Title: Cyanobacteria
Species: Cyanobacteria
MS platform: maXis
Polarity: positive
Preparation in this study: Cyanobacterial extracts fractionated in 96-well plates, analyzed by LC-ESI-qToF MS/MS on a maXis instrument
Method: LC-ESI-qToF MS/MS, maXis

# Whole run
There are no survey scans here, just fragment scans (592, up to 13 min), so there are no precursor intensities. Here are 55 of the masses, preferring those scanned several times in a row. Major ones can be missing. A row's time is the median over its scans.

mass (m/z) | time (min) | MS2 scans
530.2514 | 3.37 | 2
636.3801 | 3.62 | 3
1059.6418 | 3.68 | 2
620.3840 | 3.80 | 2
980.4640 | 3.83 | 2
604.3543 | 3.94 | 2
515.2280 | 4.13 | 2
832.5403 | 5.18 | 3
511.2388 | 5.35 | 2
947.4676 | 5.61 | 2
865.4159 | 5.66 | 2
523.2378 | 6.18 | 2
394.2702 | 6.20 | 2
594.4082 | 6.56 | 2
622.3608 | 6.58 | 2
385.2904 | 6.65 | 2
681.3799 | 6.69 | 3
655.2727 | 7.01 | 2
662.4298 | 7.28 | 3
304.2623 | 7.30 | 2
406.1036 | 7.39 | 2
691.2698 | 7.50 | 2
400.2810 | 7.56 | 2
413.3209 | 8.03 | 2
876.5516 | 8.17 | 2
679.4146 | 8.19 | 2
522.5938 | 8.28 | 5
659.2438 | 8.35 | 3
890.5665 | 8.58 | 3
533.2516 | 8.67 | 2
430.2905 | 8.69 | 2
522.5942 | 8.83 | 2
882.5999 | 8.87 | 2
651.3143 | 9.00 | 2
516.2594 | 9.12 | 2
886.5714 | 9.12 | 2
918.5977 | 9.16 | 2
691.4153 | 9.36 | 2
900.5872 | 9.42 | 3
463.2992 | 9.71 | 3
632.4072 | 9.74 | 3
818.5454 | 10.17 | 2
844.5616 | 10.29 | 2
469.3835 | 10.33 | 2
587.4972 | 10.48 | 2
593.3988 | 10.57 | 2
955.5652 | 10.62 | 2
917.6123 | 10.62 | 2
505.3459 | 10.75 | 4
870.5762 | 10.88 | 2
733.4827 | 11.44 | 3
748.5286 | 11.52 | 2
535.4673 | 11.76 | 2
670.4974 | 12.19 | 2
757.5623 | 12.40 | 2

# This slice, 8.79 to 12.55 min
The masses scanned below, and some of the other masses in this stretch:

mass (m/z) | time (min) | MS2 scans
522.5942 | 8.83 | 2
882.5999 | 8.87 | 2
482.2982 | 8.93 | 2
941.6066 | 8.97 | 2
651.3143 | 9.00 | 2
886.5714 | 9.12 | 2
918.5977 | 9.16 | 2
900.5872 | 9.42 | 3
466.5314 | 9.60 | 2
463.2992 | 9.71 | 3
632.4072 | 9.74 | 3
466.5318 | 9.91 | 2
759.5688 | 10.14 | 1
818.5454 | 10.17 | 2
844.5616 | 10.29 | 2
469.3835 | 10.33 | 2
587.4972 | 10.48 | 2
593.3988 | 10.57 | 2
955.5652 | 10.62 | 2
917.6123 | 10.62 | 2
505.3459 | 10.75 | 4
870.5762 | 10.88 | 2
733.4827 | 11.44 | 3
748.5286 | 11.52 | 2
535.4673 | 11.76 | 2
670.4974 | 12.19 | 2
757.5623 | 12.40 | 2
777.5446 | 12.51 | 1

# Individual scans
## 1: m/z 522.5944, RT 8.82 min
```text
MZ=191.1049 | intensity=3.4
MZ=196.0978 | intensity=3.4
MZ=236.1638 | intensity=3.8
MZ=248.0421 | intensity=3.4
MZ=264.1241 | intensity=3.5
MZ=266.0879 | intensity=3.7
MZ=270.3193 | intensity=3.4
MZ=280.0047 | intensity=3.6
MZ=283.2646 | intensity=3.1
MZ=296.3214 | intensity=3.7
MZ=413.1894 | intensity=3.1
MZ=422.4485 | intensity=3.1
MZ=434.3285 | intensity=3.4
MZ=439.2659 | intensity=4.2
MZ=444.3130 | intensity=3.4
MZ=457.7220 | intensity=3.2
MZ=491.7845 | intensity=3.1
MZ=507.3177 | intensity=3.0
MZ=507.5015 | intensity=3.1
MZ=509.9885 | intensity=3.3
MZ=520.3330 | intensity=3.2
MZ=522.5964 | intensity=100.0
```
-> Ion formula probably C36H76N+. This scan alone may not settle the call.

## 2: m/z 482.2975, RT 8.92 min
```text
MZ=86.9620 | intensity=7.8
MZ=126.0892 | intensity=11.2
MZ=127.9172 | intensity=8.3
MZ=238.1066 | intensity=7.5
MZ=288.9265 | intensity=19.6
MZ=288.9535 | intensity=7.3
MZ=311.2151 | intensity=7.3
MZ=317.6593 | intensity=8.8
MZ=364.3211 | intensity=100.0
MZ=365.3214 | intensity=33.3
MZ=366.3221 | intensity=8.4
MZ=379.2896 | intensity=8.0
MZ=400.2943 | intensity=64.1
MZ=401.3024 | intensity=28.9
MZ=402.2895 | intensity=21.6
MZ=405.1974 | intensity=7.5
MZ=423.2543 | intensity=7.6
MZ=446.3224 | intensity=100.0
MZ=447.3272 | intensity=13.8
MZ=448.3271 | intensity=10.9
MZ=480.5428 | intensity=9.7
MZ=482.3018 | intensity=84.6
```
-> Likely formula C25H46ClNO4 ([M+Na]+, ion C25H46ClNNaO4+). This scan alone may not settle the call. Estimated probability 0.73.
Ranked candidates for C25H46ClNO4 [M+Na]+: CCCCCCCCC(Cl)CCCCC=CCCC(=O)N(C)C(COC)COC(C)=O (in silico): 12%; other: 88%
Annotated peaks: 126.0892 C5H13NNaO+; 311.2151 C19H32ClO+; 401.3024 C24H42NaO3+; 402.2895 C24H42ClNNa+; 446.3224 C25H45NNaO4+; 482.3018 C25H46ClNNaO4+ precursor

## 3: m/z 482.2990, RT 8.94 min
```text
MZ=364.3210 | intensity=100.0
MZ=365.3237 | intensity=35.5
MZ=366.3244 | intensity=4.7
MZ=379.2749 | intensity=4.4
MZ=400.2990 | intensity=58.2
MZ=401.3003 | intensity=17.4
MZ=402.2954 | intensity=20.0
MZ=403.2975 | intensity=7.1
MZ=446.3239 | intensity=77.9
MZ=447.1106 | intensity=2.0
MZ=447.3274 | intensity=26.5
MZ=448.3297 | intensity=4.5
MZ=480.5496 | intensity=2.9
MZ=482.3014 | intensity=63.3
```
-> Likely formula C25H46ClNO4 ([M+Na]+, ion C25H46ClNNaO4+). Estimated probability 0.77.
Ranked candidates for C25H46ClNO4 [M+Na]+: CCCCCCCCC(Cl)CCCCC=CCCC(=O)N(C)C(COC)COC(C)=O (in silico): 16%; CCCCCCC(Cl)CCCCCCC=CCCC(=O)N(C)C(COC)COC(C)=O (in silico): 3%; other: 81%
Annotated peaks: 402.2954 C23H41NNaO3+; 446.3239 C25H45NNaO4+; 482.3014 C25H46ClNNaO4+ precursor

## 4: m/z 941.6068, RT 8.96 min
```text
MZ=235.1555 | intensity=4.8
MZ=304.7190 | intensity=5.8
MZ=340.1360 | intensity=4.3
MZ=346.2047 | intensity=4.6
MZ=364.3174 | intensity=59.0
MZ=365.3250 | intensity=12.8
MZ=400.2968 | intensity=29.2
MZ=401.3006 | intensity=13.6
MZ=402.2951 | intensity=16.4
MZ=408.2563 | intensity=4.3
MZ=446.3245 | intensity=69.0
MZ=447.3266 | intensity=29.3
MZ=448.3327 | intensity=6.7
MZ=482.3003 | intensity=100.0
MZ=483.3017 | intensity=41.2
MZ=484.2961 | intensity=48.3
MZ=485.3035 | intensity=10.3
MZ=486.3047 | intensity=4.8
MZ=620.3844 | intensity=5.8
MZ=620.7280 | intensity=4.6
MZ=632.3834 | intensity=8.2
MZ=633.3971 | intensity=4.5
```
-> Appears at about the same time as scan 2, and together they fit one molecule, C25H46ClNO4, as [M+Na]+ there and [2M+Na]+ here. So this ion is probably C50H92Cl2N2NaO8+.

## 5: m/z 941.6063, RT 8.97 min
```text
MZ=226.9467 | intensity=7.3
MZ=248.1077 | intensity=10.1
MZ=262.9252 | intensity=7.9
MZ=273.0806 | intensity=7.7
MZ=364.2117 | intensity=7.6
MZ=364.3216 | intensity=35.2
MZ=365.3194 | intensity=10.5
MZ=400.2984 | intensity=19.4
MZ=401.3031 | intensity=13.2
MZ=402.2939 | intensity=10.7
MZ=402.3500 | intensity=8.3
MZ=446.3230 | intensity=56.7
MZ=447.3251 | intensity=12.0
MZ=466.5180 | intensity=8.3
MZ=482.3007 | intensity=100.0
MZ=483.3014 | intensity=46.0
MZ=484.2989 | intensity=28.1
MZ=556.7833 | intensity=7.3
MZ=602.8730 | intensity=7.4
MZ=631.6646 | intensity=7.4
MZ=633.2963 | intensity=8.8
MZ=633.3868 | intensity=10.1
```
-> Elutes with scan 2, and together they fit one molecule, C25H46ClNO4, as [M+Na]+ there and [2M+Na]+ here. So this ion is probably C50H92Cl2N2NaO8+.
Annotated peaks: 402.3500 C24H49ClNO+

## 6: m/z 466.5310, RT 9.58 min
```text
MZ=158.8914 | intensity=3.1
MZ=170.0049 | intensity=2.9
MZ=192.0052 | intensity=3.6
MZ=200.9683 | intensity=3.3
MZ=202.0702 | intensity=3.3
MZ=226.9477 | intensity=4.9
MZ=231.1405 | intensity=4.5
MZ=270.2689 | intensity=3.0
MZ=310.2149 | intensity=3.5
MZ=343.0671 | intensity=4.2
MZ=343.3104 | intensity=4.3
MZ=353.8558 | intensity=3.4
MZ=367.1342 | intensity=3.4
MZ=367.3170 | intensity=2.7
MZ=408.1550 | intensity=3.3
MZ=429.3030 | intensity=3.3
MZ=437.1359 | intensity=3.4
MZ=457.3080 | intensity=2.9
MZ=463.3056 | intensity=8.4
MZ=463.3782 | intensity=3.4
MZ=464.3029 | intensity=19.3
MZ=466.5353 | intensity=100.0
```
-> Ion formula probably C32H68N+. This scan alone may not settle the call.

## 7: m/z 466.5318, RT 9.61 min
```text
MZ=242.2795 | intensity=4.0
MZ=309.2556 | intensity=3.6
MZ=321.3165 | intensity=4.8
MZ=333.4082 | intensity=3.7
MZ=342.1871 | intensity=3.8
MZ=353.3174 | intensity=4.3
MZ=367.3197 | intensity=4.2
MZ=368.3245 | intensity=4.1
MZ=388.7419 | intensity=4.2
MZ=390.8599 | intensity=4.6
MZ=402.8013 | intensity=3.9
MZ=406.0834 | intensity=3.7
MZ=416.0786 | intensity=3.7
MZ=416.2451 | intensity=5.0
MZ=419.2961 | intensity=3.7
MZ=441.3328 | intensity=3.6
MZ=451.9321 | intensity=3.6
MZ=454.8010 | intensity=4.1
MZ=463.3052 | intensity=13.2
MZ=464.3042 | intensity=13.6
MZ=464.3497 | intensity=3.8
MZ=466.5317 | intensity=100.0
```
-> Ion formula probably C32H68N+. This scan alone may not settle the call.

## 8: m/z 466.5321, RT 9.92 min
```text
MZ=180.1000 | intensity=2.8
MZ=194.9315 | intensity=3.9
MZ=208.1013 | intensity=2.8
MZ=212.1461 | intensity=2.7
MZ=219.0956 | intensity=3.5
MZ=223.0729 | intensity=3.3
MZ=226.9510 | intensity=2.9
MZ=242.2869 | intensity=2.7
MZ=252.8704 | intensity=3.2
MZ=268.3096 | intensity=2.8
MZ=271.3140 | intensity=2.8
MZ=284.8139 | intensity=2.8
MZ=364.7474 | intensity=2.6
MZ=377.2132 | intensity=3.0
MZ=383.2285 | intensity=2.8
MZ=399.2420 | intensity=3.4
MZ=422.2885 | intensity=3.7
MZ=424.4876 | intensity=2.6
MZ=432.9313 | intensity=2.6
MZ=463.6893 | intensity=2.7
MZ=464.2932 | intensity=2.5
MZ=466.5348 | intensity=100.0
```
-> Ion formula probably C32H68N+. This scan alone may not settle the call.

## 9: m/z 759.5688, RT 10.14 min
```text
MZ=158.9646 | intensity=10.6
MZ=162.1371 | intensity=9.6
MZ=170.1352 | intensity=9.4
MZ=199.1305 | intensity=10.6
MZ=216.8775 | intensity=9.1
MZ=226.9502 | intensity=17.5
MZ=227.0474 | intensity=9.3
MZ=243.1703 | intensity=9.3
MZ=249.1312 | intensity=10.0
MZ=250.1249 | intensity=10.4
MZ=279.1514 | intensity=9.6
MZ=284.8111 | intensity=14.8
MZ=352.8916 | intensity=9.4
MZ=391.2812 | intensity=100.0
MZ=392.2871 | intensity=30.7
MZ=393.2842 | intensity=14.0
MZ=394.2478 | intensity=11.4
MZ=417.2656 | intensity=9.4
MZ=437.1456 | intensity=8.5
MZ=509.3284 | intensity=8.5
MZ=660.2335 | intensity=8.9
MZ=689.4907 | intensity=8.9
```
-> Ion formula probably C44H80NaO8+. This scan alone may not settle the call. Estimated probability 0.73.
Annotated peaks: 243.1703 C15H24NaO+; 249.1312 C11H21O6+; 689.4907 C39H70NaO8+

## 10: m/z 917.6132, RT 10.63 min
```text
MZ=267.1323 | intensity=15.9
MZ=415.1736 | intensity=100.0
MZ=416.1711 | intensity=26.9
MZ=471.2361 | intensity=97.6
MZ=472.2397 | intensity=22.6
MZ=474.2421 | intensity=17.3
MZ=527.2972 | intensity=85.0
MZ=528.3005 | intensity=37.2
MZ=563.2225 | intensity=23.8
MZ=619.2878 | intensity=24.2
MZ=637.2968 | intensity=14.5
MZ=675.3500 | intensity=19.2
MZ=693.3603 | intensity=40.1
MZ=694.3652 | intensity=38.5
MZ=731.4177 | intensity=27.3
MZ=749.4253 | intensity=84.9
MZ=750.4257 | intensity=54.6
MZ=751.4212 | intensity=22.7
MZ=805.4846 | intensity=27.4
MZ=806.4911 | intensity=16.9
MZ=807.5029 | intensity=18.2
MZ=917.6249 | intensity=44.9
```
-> [M+H]+ of C56H84O10; best candidate, uncertain: CC(C)(C)c1cc(CCC(=O)OCC(CO)(COC(=O)CCc2cc(C(C)(C)C)c(O)c(C(C)(C)C)c2)COC(=O)CCc2cc(C(C)(C)C)c(O)c(C(C)(C)C)c2)cc(C(C)(C)C)c1O. Estimated probability 0.64.
Ranked candidates for C56H84O10 [M+H]+: CC(C)(C)c1cc(CCC(=O)OCC(CO)(COC(=O)CCc2cc(C(C)(C)C)c(O)c(C(C)(C)C)c2)COC(=O)CCc2cc(C(C)(C)C)c(O)c(C(C)(C)C)c2)cc(C(C)(C)C)c1O: 64%; other: 36%
Annotated peaks: 527.2972 C31H43O7+; 563.2225 C32H35O9+; 619.2878 C36H43O9+; 637.2968 C36H45O10+; 675.3500 C40H51O9+; 693.3603 C40H53O10+; 731.4177 C44H59O9+; 749.4253 C44H61O10+; 805.4846 C48H69O10+; 807.5029 C48H71O10+

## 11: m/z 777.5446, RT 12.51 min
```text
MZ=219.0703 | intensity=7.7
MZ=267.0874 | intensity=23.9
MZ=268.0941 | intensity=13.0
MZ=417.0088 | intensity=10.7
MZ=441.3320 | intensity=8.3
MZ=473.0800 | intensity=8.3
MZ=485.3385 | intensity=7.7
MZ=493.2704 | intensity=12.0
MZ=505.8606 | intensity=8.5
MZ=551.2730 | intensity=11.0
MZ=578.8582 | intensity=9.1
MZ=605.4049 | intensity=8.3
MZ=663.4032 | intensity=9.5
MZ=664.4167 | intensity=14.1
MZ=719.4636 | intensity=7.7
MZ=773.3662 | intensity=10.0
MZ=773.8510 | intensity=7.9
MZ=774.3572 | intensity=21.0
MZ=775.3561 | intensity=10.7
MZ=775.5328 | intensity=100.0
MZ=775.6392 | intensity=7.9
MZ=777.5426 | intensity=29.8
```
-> Ion formula probably C43H79NaO8P+. Another ion of the same compound would help confirm this.

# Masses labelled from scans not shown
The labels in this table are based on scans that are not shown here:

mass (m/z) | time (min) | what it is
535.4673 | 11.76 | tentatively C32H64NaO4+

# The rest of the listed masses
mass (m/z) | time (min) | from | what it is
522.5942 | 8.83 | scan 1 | tentatively C36H76N+
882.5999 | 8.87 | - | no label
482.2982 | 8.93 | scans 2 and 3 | probably C25H46ClNO4 [M+Na]+
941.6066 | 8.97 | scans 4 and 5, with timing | probably [2M+Na]+ of the molecule that gives 482.2982 (C25H46ClNO4)
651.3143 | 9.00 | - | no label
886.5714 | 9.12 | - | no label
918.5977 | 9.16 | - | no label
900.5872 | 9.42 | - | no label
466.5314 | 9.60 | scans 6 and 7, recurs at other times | tentatively C32H68N+ (perhaps background, or a peak's tail)
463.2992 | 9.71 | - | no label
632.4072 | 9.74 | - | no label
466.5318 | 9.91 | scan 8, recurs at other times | tentatively C32H68N+ (perhaps background, or a peak's tail)
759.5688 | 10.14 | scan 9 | tentatively C44H80NaO8+
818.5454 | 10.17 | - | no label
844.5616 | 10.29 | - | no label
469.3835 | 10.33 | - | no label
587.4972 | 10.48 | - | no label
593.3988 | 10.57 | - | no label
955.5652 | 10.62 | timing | probably [M+K]+ of the molecule that gives 917.6123 (C56H84O10), usually a lab contaminant
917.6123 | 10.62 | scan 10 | tentatively CC(C)(C)c1cc(CCC(=O)OCC(CO)(COC(=O)CCc2cc(C(C)(C)C)c(O)c(C(C)(C)C)c2)COC(=O)CCc2cc(C(C)(C)C)c(O)c(C(C)(C)C)c2)cc(C(C)(C)C)c1O, C56H84O10 [M+H]+, usually a lab contaminant
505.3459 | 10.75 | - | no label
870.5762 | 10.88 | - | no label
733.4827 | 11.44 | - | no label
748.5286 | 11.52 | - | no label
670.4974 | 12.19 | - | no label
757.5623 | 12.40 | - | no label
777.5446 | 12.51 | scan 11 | tentatively C43H79NaO8P+

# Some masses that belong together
- At 8.93 min, 2 masses probably come from one molecule, C25H46ClNO4: 482.2982 [M+Na]+ and 941.6066 [2M+Na]+.
- At 10.62 min, 2 masses probably come from one molecule, tentatively CC(C)(C)c1cc(CCC(=O)OCC(CO)(COC(=O)CCc2cc(C(C)(C)C)c(O)c(C(C)(C)C)c2)COC(=O)CCc2cc(C(C)(C)C)c(O)c(C(C)(C)C)c2)cc(C(C)(C)C)c1O (C56H84O10), usually a lab contaminant: 917.6123 [M+H]+ and 955.5652 [M+K]+.